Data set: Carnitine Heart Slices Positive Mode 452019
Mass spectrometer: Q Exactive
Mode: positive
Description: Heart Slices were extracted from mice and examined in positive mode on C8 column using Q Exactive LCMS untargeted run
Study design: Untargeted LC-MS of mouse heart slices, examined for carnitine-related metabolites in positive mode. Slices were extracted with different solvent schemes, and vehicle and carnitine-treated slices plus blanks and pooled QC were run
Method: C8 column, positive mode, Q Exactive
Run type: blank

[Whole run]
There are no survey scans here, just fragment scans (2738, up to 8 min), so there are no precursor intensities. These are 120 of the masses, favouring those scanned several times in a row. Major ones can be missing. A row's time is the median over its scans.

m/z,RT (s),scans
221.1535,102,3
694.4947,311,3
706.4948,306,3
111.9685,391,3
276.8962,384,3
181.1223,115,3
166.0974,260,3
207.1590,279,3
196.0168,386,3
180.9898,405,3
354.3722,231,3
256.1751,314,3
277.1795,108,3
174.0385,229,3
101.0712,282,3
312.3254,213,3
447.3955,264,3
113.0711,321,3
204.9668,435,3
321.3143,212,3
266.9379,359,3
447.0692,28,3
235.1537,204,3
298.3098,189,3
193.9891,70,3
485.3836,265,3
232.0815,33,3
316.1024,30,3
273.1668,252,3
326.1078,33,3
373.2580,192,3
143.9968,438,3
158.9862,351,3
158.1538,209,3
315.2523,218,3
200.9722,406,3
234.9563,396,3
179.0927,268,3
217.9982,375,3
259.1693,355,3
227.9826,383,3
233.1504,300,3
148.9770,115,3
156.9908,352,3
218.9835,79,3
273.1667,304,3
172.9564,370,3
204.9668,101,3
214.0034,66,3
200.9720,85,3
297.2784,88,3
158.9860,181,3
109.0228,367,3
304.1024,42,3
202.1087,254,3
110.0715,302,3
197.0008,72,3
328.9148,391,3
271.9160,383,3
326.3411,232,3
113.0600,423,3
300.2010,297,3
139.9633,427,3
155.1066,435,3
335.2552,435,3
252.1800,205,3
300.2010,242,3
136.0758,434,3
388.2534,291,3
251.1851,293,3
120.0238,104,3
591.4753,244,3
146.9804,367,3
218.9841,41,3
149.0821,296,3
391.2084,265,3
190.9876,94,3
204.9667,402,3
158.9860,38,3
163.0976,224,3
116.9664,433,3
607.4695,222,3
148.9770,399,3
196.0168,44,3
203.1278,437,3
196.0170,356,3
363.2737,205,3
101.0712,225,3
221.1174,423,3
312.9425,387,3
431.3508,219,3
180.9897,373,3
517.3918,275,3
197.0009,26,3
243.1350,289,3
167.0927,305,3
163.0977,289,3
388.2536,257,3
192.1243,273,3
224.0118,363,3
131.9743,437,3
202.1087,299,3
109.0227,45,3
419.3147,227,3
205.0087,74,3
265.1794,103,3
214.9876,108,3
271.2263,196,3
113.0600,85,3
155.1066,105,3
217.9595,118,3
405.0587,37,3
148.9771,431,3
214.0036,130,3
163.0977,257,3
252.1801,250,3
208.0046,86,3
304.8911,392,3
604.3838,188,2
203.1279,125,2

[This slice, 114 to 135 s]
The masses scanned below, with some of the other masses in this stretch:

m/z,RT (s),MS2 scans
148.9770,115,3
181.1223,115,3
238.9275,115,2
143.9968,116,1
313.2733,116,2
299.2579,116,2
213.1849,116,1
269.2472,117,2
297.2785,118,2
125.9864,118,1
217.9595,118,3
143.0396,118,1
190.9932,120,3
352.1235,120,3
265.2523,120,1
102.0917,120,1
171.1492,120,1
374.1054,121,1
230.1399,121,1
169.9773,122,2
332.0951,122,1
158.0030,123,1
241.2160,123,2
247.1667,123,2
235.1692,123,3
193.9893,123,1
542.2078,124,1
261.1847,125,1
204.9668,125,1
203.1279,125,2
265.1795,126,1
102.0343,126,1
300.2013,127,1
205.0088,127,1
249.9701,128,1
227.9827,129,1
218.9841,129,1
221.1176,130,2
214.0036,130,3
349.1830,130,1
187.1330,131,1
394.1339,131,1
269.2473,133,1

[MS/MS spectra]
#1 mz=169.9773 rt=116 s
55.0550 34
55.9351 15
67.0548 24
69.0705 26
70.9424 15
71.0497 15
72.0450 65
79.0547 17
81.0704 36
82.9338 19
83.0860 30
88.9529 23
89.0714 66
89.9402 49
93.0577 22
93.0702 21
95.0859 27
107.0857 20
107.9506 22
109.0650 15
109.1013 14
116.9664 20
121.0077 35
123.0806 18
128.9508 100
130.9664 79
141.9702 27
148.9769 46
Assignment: Likely inorganic or metal-containing ion.

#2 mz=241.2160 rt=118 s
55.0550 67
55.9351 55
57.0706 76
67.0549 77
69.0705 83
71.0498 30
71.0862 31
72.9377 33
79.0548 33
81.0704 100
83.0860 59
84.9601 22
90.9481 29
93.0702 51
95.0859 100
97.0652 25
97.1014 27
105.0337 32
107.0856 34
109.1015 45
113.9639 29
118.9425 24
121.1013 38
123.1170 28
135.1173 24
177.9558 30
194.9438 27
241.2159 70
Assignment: The ion is C15H29O2+.
Annotated peaks: 241.2159 C15H29O2+ (precursor); 123.1170 C9H15+; 121.1013 C9H13+; 109.1015 C8H13+; 107.0856 C8H11+; 97.1014 C7H13+; 97.0652 C6H9O+; 95.0859 C7H11+; 93.0702 C7H9+; 83.0860 C6H11+; 81.0704 C6H9+; 79.0548 C6H7+; 71.0862 C5H11+; 71.0498 C4H7O+; 69.0705 C5H9+; 67.0549 C5H7+; 57.0706 C4H9+; 55.0550 C4H7+

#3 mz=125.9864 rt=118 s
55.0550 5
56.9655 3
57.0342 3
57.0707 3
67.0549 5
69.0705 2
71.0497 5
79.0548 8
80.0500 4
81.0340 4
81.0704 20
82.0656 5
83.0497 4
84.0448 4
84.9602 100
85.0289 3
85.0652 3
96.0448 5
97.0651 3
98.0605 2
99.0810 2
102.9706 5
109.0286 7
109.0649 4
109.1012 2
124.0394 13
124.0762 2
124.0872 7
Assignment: No confident match or formula.

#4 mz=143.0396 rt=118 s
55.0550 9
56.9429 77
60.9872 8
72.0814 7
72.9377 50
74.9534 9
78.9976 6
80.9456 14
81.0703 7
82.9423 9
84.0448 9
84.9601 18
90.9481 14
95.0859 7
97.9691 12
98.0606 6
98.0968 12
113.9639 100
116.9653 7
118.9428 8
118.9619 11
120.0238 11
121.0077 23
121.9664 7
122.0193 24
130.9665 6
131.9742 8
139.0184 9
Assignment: By mass alone: 98.0606 C5H8NO+, 84.0448 C4H6NO+, 81.0703 C6H9+.

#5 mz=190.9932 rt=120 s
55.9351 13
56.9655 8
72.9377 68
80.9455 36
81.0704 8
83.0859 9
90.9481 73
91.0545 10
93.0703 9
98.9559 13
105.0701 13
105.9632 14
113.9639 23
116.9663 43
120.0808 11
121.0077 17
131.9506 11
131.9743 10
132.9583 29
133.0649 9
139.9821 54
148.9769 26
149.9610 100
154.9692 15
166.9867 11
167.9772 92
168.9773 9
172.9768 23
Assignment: Likely inorganic or metal-containing ion.

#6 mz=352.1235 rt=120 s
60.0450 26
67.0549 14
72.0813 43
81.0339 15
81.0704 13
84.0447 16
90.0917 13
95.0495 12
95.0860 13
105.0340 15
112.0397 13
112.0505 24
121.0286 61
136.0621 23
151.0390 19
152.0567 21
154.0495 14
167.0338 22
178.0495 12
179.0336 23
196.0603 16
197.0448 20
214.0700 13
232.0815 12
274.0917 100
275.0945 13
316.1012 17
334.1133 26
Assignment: Likely formula C13H21NO10 ([M+H]+, ion C13H22NO10+). Likely class: Organooxygen compounds.
Possible structures for C13H21NO10 [M+H]+ (probability): N-Acetyl-9-O-acetylneuraminic acid, CC(=O)NC1C(O)CC(O)(C(=O)O)OC1C(O)C(O)COC(C)=O (10%); CC(=O)NC1C(OC(C)=O)CC(O)(C(=O)O)OC1C(O)C(O)CO (5%); 7-O-Acetyl-N-acetylneuraminic acid, CC(=O)NC1C(O)CC(O)(C(=O)O)OC1C(OC(C)=O)C(O)CO (5%); CC(=O)N(C(C)=O)C1C(O)CC(O)(C(=O)O)OC1C(O)C(O)CO (3%); not listed (77%)
Annotated peaks: 334.1133 C13H20NO9+ (loss of H2O); 274.0917 C11H16NO7+ (loss of C2H6O3); 232.0815 C9H14NO6+; 179.0336 C9H7O4+; 178.0495 C9H8NO3+; 167.0338 C8H7O4+; 154.0495 C7H8NO3+; 151.0390 C8H7O3+; 121.0286 C7H5O2+; 112.0397 C5H6NO2+; 105.0340 C7H5O+; 95.0860 C7H11+; 95.0495 C6H7O+; 90.0917 C4H12NO+; 84.0447 C4H6NO+; 81.0704 C6H9+; 81.0339 C5H5O+; 72.0813 C4H10N+; 67.0549 C5H7+; 60.0450 C2H6NO+

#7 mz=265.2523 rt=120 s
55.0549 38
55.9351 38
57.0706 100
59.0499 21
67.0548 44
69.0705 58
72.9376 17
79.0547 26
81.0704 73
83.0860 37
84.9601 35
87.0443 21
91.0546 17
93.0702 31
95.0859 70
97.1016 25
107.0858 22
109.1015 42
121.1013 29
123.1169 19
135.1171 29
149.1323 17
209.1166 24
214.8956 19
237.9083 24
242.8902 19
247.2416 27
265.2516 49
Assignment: The ion is C18H33O+. Likely class: Fatty Acyls.
Annotated peaks: 265.2516 C18H33O+ (precursor); 247.2416 C18H31+ (loss of H2O); 149.1323 C11H17+; 135.1171 C10H15+; 123.1169 C9H15+; 121.1013 C9H13+; 109.1015 C8H13+; 107.0858 C8H11+; 97.1016 C7H13+; 95.0859 C7H11+; 93.0702 C7H9+; 91.0546 C7H7+; 83.0860 C6H11+; 81.0704 C6H9+; 79.0547 C6H7+; 69.0705 C5H9+; 67.0548 C5H7+; 59.0499 C3H7O+; 57.0706 C4H9+; 55.0549 C4H7+

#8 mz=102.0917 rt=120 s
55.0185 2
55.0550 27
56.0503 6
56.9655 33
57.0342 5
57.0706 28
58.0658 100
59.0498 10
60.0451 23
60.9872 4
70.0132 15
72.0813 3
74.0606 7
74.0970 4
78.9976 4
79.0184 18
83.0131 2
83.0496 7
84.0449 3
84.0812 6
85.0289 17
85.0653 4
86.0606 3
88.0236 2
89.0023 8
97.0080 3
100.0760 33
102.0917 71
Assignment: The ion is C5H12NO+.
Annotated peaks: 102.0917 C5H12NO+ (precursor); 84.0812 C5H10N+ (loss of H2O); 74.0606 C3H8NO+ (loss of C2H4); 60.0451 C2H6NO+ (loss of C3H6); 59.0498 C3H7O+ (loss of C2H5N); 58.0658 C3H8N+ (loss of C2H4O); 57.0706 C4H9+ (loss of CH3NO); 57.0342 C3H5O+ (loss of C2H7N); 56.0503 C3H6N+ (loss of C2H6O); 55.0550 C4H7+ (loss of CH5NO)

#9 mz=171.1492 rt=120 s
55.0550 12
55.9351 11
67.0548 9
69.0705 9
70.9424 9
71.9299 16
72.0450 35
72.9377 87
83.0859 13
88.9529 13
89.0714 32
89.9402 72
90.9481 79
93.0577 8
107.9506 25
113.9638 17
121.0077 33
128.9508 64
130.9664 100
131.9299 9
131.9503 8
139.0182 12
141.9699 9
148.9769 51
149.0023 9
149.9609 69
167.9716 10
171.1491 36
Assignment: Best ion formula, uncertain: C9H19N2O+. A better scan would help confirm this. Much of the strong signal is not assigned to this ion.

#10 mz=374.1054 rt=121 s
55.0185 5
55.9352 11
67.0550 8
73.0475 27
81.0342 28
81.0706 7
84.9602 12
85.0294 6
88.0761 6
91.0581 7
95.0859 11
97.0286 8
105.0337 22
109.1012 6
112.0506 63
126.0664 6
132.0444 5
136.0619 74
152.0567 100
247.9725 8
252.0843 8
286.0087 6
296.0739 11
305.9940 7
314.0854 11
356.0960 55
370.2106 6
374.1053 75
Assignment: Best ion formula, uncertain: C13H21NNaO10+. A better scan would help confirm this.

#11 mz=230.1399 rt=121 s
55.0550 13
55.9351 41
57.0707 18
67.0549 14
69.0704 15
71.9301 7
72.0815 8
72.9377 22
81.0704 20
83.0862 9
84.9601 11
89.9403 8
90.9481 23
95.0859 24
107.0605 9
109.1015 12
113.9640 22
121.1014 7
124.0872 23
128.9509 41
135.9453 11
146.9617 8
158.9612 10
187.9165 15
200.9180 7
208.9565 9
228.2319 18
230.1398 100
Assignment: Best ion formula, uncertain: C12H16N5+. This spectrum alone may not be enough to confirm it.

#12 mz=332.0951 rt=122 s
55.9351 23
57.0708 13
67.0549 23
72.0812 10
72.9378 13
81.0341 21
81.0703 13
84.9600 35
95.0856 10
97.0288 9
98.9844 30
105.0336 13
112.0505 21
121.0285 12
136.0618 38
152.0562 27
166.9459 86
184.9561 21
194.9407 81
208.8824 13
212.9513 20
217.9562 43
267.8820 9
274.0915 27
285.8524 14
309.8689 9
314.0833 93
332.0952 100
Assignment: Best ion formula, uncertain: C11H19NNaO9+. A better scan would help confirm this.

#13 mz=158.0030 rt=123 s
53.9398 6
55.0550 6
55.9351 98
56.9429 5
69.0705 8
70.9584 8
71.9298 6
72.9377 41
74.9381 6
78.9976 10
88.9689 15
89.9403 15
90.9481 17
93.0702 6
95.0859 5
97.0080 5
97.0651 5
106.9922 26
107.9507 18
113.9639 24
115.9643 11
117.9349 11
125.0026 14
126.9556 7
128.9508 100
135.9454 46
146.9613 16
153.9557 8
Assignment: Likely inorganic or metal-containing ion.

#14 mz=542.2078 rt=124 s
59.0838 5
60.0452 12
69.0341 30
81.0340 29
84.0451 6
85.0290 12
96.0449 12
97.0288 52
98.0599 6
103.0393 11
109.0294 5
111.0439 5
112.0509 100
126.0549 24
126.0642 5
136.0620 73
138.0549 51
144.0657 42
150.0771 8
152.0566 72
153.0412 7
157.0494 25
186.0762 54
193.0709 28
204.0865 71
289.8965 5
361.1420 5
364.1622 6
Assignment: Likely formula C21H35NO15 ([M+H]+, ion C21H36NO15+). Likely class: Organooxygen compounds.
Annotated peaks: 204.0865 C8H14NO5+; 193.0709 C7H13O6+; 186.0762 C8H12NO4+; 157.0494 C7H9O4+; 150.0771 C5H12NO4+; 144.0657 C6H10NO3+; 138.0549 C7H8NO2+; 126.0549 C6H8NO2+; 111.0439 C6H7O2+; 109.0294 C6H5O2+; 103.0393 C4H7O3+; 98.0599 C5H8NO+; 97.0288 C5H5O2+; 96.0449 C5H6NO+; 85.0290 C4H5O2+; 84.0451 C4H6NO+; 81.0340 C5H5O+; 69.0341 C4H5O+; 60.0452 C2H6NO+

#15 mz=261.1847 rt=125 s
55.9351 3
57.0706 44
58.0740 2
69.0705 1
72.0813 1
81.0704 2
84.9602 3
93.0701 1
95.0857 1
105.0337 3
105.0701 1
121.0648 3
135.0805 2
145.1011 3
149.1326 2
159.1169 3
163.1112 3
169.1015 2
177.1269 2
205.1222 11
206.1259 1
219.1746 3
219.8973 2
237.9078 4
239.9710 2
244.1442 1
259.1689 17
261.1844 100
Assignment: Likely formula C17H24O2 ([M+H]+, ion C17H25O2+).
Annotated peaks: 261.1844 C17H25O2+ (precursor); 219.1746 C15H23O+ (loss of C2H2O); 205.1222 C13H17O2+ (loss of C4H8); 177.1269 C12H17O+ (loss of C5H8O); 163.1112 C11H15O+ (loss of C6H10O); 159.1169 C12H15+; 145.1011 C11H13+; 135.0805 C9H11O+; 121.0648 C8H9O+; 105.0337 C7H5O+; 57.0706 C4H9+

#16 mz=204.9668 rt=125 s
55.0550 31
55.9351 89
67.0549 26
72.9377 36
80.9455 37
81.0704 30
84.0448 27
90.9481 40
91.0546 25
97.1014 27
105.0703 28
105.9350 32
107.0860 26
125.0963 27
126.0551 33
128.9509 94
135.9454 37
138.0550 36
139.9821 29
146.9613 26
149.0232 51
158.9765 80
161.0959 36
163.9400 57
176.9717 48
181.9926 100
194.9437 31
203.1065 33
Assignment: Mass differences fit CO to 176.9717.

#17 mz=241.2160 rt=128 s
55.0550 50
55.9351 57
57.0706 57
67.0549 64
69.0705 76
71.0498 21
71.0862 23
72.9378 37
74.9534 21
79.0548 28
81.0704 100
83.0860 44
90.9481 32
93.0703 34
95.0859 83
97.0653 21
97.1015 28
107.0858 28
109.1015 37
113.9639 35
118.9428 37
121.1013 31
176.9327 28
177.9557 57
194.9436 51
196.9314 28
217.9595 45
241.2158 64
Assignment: Tentatively the lipid FA 15:1 (C15H28O2, [M+H]+).
Annotated peaks: 241.2158 C15H29O2+ (precursor); 121.1013 C9H13+; 109.1015 C8H13+; 107.0858 C8H11+; 97.1015 C7H13+; 97.0653 C6H9O+; 95.0859 C7H11+; 93.0703 C7H9+; 83.0860 C6H11+; 81.0704 C6H9+; 79.0548 C6H7+; 71.0862 C5H11+; 71.0498 C4H7O+; 69.0705 C5H9+; 67.0549 C5H7+; 57.0706 C4H9+; 55.0550 C4H7+

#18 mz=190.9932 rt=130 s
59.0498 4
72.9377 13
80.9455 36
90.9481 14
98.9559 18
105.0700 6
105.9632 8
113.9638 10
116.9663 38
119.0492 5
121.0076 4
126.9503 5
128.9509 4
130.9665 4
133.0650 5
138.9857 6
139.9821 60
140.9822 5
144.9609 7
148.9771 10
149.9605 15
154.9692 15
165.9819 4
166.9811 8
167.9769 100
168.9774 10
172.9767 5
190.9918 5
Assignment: Likely inorganic or metal-containing ion.

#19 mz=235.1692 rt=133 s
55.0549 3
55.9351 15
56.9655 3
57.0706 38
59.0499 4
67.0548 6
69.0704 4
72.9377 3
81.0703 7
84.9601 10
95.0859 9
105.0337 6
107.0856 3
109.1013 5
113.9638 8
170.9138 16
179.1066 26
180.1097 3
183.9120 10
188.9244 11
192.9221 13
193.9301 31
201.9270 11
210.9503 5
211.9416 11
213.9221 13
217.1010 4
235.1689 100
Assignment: Best ion formula, uncertain: C15H23O2+.

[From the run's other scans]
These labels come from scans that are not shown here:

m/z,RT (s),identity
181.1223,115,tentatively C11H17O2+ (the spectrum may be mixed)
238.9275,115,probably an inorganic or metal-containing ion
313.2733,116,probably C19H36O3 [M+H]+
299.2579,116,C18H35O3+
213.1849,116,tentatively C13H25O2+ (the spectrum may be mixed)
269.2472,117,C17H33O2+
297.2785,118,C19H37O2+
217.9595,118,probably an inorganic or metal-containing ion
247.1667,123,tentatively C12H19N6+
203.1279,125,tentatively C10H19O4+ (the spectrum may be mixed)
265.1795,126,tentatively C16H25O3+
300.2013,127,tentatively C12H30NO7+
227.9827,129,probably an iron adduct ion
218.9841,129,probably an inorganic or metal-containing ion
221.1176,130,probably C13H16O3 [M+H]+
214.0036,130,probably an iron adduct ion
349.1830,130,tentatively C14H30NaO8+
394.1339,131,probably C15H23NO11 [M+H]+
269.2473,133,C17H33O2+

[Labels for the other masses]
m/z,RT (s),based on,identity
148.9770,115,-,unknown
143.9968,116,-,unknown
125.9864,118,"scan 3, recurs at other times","unknown (perhaps background, or a peak's tail)"
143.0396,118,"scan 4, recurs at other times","unknown (perhaps background, or a peak's tail)"
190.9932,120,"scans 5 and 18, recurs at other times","probably an inorganic or metal-containing ion (perhaps background, or a peak's tail)"
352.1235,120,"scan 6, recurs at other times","probably C13H21NO10 [M+H]+ (perhaps background, or a peak's tail)"
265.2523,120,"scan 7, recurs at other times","C18H33O+ (perhaps background, or a peak's tail)"
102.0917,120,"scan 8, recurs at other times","C5H12NO+ (perhaps background, or a peak's tail)"
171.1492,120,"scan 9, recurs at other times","tentatively C9H19N2O+ (the spectrum may be mixed) (perhaps background, or a peak's tail)"
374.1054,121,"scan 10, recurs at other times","tentatively C13H21NNaO10+ (perhaps background, or a peak's tail)"
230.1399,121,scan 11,tentatively C12H16N5+
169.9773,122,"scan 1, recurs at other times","probably an inorganic or metal-containing ion (perhaps background, or a peak's tail)"
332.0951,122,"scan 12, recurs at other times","tentatively C11H19NNaO9+ (perhaps background, or a peak's tail)"
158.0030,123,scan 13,probably an inorganic or metal-containing ion
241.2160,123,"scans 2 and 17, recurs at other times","tentatively FA 15:1, C15H28O2 [M+H]+ (perhaps background, or a peak's tail)"
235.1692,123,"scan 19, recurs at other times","tentatively C15H23O2+ (perhaps background, or a peak's tail)"
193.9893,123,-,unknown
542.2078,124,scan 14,probably C21H35NO15 [M+H]+
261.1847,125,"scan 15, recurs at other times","probably C17H24O2 [M+H]+ (perhaps background, or a peak's tail)"
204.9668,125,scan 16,unknown
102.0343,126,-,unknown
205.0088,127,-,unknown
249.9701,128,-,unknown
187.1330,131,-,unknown